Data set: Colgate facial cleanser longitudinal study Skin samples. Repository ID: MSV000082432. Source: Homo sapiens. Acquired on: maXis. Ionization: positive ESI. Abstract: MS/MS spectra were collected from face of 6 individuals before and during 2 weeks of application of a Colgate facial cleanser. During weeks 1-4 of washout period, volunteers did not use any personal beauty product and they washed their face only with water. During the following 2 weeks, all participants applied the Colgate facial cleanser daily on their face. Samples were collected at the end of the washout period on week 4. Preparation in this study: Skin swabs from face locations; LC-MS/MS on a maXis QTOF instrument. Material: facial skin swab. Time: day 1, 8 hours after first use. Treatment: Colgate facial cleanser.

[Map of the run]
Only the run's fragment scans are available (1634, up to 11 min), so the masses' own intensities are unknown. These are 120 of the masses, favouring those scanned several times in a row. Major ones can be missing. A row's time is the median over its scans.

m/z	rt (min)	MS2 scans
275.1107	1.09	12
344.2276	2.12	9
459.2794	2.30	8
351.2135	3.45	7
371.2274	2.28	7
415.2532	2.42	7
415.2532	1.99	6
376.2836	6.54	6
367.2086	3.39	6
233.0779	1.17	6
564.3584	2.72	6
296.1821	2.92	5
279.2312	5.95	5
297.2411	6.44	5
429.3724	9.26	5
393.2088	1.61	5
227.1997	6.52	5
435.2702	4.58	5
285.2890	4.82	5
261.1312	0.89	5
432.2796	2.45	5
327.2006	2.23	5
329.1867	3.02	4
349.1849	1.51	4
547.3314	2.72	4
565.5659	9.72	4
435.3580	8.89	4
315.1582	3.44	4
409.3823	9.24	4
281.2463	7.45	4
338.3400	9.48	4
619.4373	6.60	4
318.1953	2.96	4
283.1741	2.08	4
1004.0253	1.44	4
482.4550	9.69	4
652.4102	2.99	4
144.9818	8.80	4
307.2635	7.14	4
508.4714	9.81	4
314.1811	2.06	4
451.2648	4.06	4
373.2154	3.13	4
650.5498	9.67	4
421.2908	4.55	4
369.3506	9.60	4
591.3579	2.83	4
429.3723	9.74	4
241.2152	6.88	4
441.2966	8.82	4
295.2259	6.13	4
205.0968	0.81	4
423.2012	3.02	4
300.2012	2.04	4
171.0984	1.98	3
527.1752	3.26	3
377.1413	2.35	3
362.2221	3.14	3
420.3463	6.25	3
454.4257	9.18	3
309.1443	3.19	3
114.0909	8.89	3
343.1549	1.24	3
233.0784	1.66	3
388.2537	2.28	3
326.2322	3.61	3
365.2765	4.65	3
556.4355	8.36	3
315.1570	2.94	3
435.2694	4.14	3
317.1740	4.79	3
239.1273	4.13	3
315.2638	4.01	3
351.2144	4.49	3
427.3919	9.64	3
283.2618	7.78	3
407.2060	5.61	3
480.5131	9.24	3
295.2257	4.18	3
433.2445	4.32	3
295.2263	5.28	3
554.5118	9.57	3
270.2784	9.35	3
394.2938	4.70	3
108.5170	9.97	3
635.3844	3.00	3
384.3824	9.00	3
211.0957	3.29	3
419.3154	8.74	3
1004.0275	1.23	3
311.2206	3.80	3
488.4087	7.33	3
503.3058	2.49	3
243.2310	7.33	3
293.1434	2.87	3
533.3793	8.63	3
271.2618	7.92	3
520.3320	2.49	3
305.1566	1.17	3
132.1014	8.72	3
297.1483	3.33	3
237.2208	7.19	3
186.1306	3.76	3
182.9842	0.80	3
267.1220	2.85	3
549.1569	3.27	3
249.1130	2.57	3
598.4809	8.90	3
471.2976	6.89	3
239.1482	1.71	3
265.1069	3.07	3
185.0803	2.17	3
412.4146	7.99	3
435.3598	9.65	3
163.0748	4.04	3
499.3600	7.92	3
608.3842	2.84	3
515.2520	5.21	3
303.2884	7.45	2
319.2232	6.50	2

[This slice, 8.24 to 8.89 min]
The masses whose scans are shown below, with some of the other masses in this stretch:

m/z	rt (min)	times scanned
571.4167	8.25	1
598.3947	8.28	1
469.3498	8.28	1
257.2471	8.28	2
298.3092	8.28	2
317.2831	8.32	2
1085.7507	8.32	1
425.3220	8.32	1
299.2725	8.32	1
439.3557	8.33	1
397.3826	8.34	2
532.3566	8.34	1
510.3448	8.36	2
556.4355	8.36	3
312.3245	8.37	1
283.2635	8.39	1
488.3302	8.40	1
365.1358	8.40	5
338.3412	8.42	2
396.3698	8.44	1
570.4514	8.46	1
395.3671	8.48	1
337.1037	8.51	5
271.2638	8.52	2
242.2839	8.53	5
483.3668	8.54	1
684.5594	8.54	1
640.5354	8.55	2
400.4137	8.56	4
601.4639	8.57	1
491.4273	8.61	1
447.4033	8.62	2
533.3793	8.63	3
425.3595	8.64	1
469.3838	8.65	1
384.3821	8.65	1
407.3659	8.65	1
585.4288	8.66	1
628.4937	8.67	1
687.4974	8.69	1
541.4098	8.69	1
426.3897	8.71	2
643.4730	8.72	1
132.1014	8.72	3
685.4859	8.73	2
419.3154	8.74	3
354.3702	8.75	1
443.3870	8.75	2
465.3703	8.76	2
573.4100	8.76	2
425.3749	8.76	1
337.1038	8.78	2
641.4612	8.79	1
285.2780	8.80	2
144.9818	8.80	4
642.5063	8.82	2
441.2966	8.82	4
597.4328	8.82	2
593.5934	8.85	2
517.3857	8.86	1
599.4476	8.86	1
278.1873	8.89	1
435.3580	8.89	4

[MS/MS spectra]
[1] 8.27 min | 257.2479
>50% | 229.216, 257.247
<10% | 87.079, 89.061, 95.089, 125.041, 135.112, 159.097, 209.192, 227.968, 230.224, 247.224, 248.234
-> Tentatively Ethyl myristate, CCCCCCCCCCCCCC(=O)OCC or a related isomer (C16H32O2, [M+H]+). Estimated probability 0.68. Class: Fatty Acyls.
Assigned peaks:
m/z 87.079 C5H11O+
m/z 229.216 C14H29O2+ (C2H4 lost)
m/z 257.247 C16H33O2+ precursor

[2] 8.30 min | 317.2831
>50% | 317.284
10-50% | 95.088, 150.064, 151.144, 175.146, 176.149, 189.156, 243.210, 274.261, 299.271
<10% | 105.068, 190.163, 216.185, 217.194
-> Composition C22H37O+; not identified further.

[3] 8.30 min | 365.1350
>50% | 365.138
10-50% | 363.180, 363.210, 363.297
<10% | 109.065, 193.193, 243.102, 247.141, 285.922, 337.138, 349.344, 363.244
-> Tentative composition C20H22NaO5+. This scan alone may not settle the call.

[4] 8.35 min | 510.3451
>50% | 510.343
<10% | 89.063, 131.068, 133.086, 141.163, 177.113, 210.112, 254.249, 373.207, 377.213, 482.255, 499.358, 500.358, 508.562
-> Tentative composition C28H48NO7+. This spectrum alone may not be enough to confirm it.

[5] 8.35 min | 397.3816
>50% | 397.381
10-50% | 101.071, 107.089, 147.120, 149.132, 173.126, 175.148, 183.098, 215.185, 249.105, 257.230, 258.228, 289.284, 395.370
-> Tentative composition C29H49+.

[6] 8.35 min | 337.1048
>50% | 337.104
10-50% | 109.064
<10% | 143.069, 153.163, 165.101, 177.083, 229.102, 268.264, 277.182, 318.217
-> Tentative composition C18H18NaO5+. This scan alone may not settle the call.

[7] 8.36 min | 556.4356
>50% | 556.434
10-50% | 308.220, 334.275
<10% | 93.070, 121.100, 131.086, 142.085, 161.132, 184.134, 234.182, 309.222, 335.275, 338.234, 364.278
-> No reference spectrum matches. No confident formula. Small ions: 131.086 C10H11+, 93.070 C7H9+.

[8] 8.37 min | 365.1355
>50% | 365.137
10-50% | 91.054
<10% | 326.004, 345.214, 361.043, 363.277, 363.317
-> Tentative composition C20H22NaO5+. This scan alone may not settle the call.

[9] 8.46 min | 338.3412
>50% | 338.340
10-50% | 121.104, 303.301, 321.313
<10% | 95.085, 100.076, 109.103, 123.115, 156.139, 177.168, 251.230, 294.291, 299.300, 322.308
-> Likely the lipid FA 22:1 amide (C22H43NO, [M+H]+).

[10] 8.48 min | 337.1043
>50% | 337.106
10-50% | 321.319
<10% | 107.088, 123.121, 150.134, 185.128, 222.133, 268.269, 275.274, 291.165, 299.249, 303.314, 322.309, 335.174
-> Tentative composition C18H18NaO5+. This scan alone may not settle the call.

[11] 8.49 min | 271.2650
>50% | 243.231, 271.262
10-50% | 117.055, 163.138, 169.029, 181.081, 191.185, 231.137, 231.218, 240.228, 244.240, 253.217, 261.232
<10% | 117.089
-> Tentative composition C17H35O2+. This scan alone may not settle the call.

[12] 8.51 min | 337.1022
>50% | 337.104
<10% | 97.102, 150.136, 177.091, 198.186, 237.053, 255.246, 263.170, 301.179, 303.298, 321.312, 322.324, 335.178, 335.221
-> Tentative composition C18H18NaO5+. This scan alone may not settle the call.

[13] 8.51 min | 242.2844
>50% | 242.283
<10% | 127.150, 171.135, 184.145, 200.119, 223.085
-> Tentative composition C16H36N+.

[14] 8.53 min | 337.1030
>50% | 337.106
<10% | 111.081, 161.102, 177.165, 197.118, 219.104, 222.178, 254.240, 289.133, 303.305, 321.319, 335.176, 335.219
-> Tentative composition C18H18NaO5+. This scan alone may not settle the call.

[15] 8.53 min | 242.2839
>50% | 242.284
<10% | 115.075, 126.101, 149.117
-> Composition C16H36N+; not identified further.

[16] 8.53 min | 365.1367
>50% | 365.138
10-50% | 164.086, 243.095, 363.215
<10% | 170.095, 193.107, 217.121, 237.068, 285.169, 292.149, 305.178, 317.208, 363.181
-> Tentative composition C20H22NaO5+. This ion alone may not settle the call.

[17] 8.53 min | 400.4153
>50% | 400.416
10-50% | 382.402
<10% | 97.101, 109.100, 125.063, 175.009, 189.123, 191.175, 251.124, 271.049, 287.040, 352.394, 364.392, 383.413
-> Tentative composition C25H54NO2+.

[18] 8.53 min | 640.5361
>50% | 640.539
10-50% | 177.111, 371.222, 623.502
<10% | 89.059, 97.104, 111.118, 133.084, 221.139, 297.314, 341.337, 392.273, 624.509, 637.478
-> Tentative composition C34H74NO9+.

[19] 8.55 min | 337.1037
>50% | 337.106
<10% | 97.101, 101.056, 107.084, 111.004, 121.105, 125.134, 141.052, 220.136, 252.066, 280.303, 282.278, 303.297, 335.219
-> Tentative composition C18H18NaO5+. This scan alone may not settle the call.

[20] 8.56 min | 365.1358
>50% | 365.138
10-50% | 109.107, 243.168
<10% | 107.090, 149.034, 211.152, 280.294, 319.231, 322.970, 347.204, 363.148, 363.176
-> Tentative composition C20H22NaO5+. This ion alone may not settle the call.

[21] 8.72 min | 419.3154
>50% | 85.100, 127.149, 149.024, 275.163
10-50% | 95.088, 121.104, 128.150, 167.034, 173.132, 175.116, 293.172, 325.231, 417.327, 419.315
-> Ion C26H43O4+, likely [M+H]+ of C26H42O4; structure open. Estimated probability 0.93. Class: Benzene and substituted derivatives.
Assigned peaks:
m/z 85.100 C6H13+
m/z 127.149 C9H19+
m/z 149.024 C8H5O3+
m/z 167.034 C8H7O4+
m/z 173.132 C13H17+
m/z 275.163 C17H23O3+
m/z 293.172 C17H25O4+
m/z 419.315 C26H43O4+ precursor

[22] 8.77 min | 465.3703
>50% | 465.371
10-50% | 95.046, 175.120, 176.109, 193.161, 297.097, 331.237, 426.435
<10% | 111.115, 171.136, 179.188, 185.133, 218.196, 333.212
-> Composition C30H50NaO2+; not identified further. This ion alone may not settle the call.

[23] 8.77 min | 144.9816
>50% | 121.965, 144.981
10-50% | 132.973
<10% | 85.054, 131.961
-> Likely inorganic or metal-containing ion. Estimated probability 0.80.

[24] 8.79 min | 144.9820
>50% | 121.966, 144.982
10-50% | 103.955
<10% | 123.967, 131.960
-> Likely inorganic or metal-containing ion. Estimated probability 0.80.

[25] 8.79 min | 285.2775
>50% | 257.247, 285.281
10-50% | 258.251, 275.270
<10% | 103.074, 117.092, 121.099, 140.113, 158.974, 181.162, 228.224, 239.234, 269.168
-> Tentatively ethyl hexadecanoate, CCCCCCCCCCCCCCCC(=O)OCC or a related isomer (C18H36O2, [M+H]+). Estimated probability 0.53. Class: Fatty Acyls. This scan alone may not settle the call.
Assigned peaks:
m/z 103.074 C5H11O2+
m/z 117.092 C6H13O2+
m/z 257.247 C16H33O2+ (C2H4 lost)
m/z 285.281 C18H37O2+ precursor

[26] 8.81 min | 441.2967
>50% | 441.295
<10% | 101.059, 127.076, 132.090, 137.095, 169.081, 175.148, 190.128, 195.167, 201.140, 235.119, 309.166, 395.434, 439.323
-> Elutes with scan 21, and the two masses fit one molecule, C26H42O4, as [M+H]+ there and [M+Na]+ here. So this ion is probably C26H42NaO4+.

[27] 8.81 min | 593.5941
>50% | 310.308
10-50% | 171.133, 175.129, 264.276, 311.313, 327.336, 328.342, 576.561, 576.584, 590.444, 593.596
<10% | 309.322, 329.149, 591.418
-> Ion C38H77N2O2+, likely [M+H]+ of C38H76N2O2; structure open. Estimated probability 0.75.
Assigned peaks:
m/z 310.308 C20H40NO+
m/z 327.336 C20H43N2O+
m/z 593.596 C38H77N2O2+ precursor
Ranked candidates for C38H76N2O2 [M+H]+:
CCCCCCCCCCCCCCCCCC(=O)NCCNC(=O)CCCCCCCCCCCCCCCCC (0.38)
CC(C)CCCCCCCCCCCCCCC(=O)NCCNC(=O)CCCCCCCCCCCCCCC(C)C (0.07)
not listed (0.55)

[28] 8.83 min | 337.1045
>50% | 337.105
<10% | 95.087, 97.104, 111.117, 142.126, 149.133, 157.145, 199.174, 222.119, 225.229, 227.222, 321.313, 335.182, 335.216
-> Tentative composition C18H18NaO5+. This spectrum alone may not be enough to confirm it.

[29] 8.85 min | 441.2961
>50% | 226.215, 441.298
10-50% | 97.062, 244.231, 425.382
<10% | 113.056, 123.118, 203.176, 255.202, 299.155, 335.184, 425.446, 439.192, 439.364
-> Elutes with scan 21, and together they fit one molecule, C26H42O4, as [M+H]+ there and [M+Na]+ here. That would make the ion C26H42NaO4+.

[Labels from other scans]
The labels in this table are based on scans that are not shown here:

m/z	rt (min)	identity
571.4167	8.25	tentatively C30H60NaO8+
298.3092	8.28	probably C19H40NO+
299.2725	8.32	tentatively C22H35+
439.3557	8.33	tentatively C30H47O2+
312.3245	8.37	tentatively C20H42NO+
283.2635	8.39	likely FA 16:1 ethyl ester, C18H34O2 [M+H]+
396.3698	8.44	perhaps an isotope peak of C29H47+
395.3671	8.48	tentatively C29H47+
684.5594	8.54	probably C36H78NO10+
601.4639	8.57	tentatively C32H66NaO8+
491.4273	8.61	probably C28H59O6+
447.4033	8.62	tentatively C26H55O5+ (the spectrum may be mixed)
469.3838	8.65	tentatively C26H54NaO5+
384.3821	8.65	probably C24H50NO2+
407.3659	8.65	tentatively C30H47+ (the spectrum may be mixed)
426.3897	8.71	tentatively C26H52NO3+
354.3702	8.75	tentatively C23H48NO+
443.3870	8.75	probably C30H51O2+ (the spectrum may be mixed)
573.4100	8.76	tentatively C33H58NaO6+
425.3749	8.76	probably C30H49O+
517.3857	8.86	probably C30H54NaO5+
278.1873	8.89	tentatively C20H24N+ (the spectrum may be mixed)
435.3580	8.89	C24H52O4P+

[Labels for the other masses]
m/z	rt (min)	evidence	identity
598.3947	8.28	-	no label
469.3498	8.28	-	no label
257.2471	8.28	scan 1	tentatively Ethyl myristate or an isomer, C16H32O2 [M+H]+
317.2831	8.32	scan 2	probably C22H37O+
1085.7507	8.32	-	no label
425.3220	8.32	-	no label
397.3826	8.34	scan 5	tentatively C29H49+
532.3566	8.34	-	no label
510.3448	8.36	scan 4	tentatively C28H48NO7+
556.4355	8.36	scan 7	no label
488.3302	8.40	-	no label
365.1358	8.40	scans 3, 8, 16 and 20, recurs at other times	tentatively C20H22NaO5+ (perhaps background, or a peak's tail)
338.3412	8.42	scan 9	likely FA 22:1 amide, C22H43NO [M+H]+, usually a lab contaminant
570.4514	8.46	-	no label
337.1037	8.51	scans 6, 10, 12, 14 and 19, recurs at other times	tentatively C18H18NaO5+ (perhaps background, or a peak's tail)
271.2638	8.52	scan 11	tentatively C17H35O2+
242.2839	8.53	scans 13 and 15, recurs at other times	tentatively C16H36N+ (perhaps background, or a peak's tail)
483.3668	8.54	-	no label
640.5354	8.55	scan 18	tentatively C34H74NO9+
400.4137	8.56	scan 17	tentatively C25H54NO2+
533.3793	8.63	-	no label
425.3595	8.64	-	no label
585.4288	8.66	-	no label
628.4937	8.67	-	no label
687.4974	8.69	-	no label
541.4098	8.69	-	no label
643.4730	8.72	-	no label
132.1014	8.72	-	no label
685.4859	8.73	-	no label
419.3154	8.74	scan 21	probably C26H42O4 [M+H]+
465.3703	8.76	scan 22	probably C30H50NaO2+
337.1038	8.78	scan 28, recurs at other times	tentatively C18H18NaO5+ (perhaps background, or a peak's tail)
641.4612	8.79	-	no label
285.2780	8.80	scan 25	tentatively ethyl hexadecanoate or an isomer, C18H36O2 [M+H]+
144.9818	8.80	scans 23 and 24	probably an inorganic or metal-containing ion
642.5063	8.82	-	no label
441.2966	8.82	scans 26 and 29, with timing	probably [M+Na]+ of the molecule that gives 419.3154 (C26H42O4)
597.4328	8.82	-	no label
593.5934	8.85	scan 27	probably C38H76N2O2 [M+H]+
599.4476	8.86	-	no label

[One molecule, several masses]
- At 8.74 min, 2 masses probably come from one molecule, C26H42O4: 419.3154 [M+H]+ and 441.2966 [M+Na]+.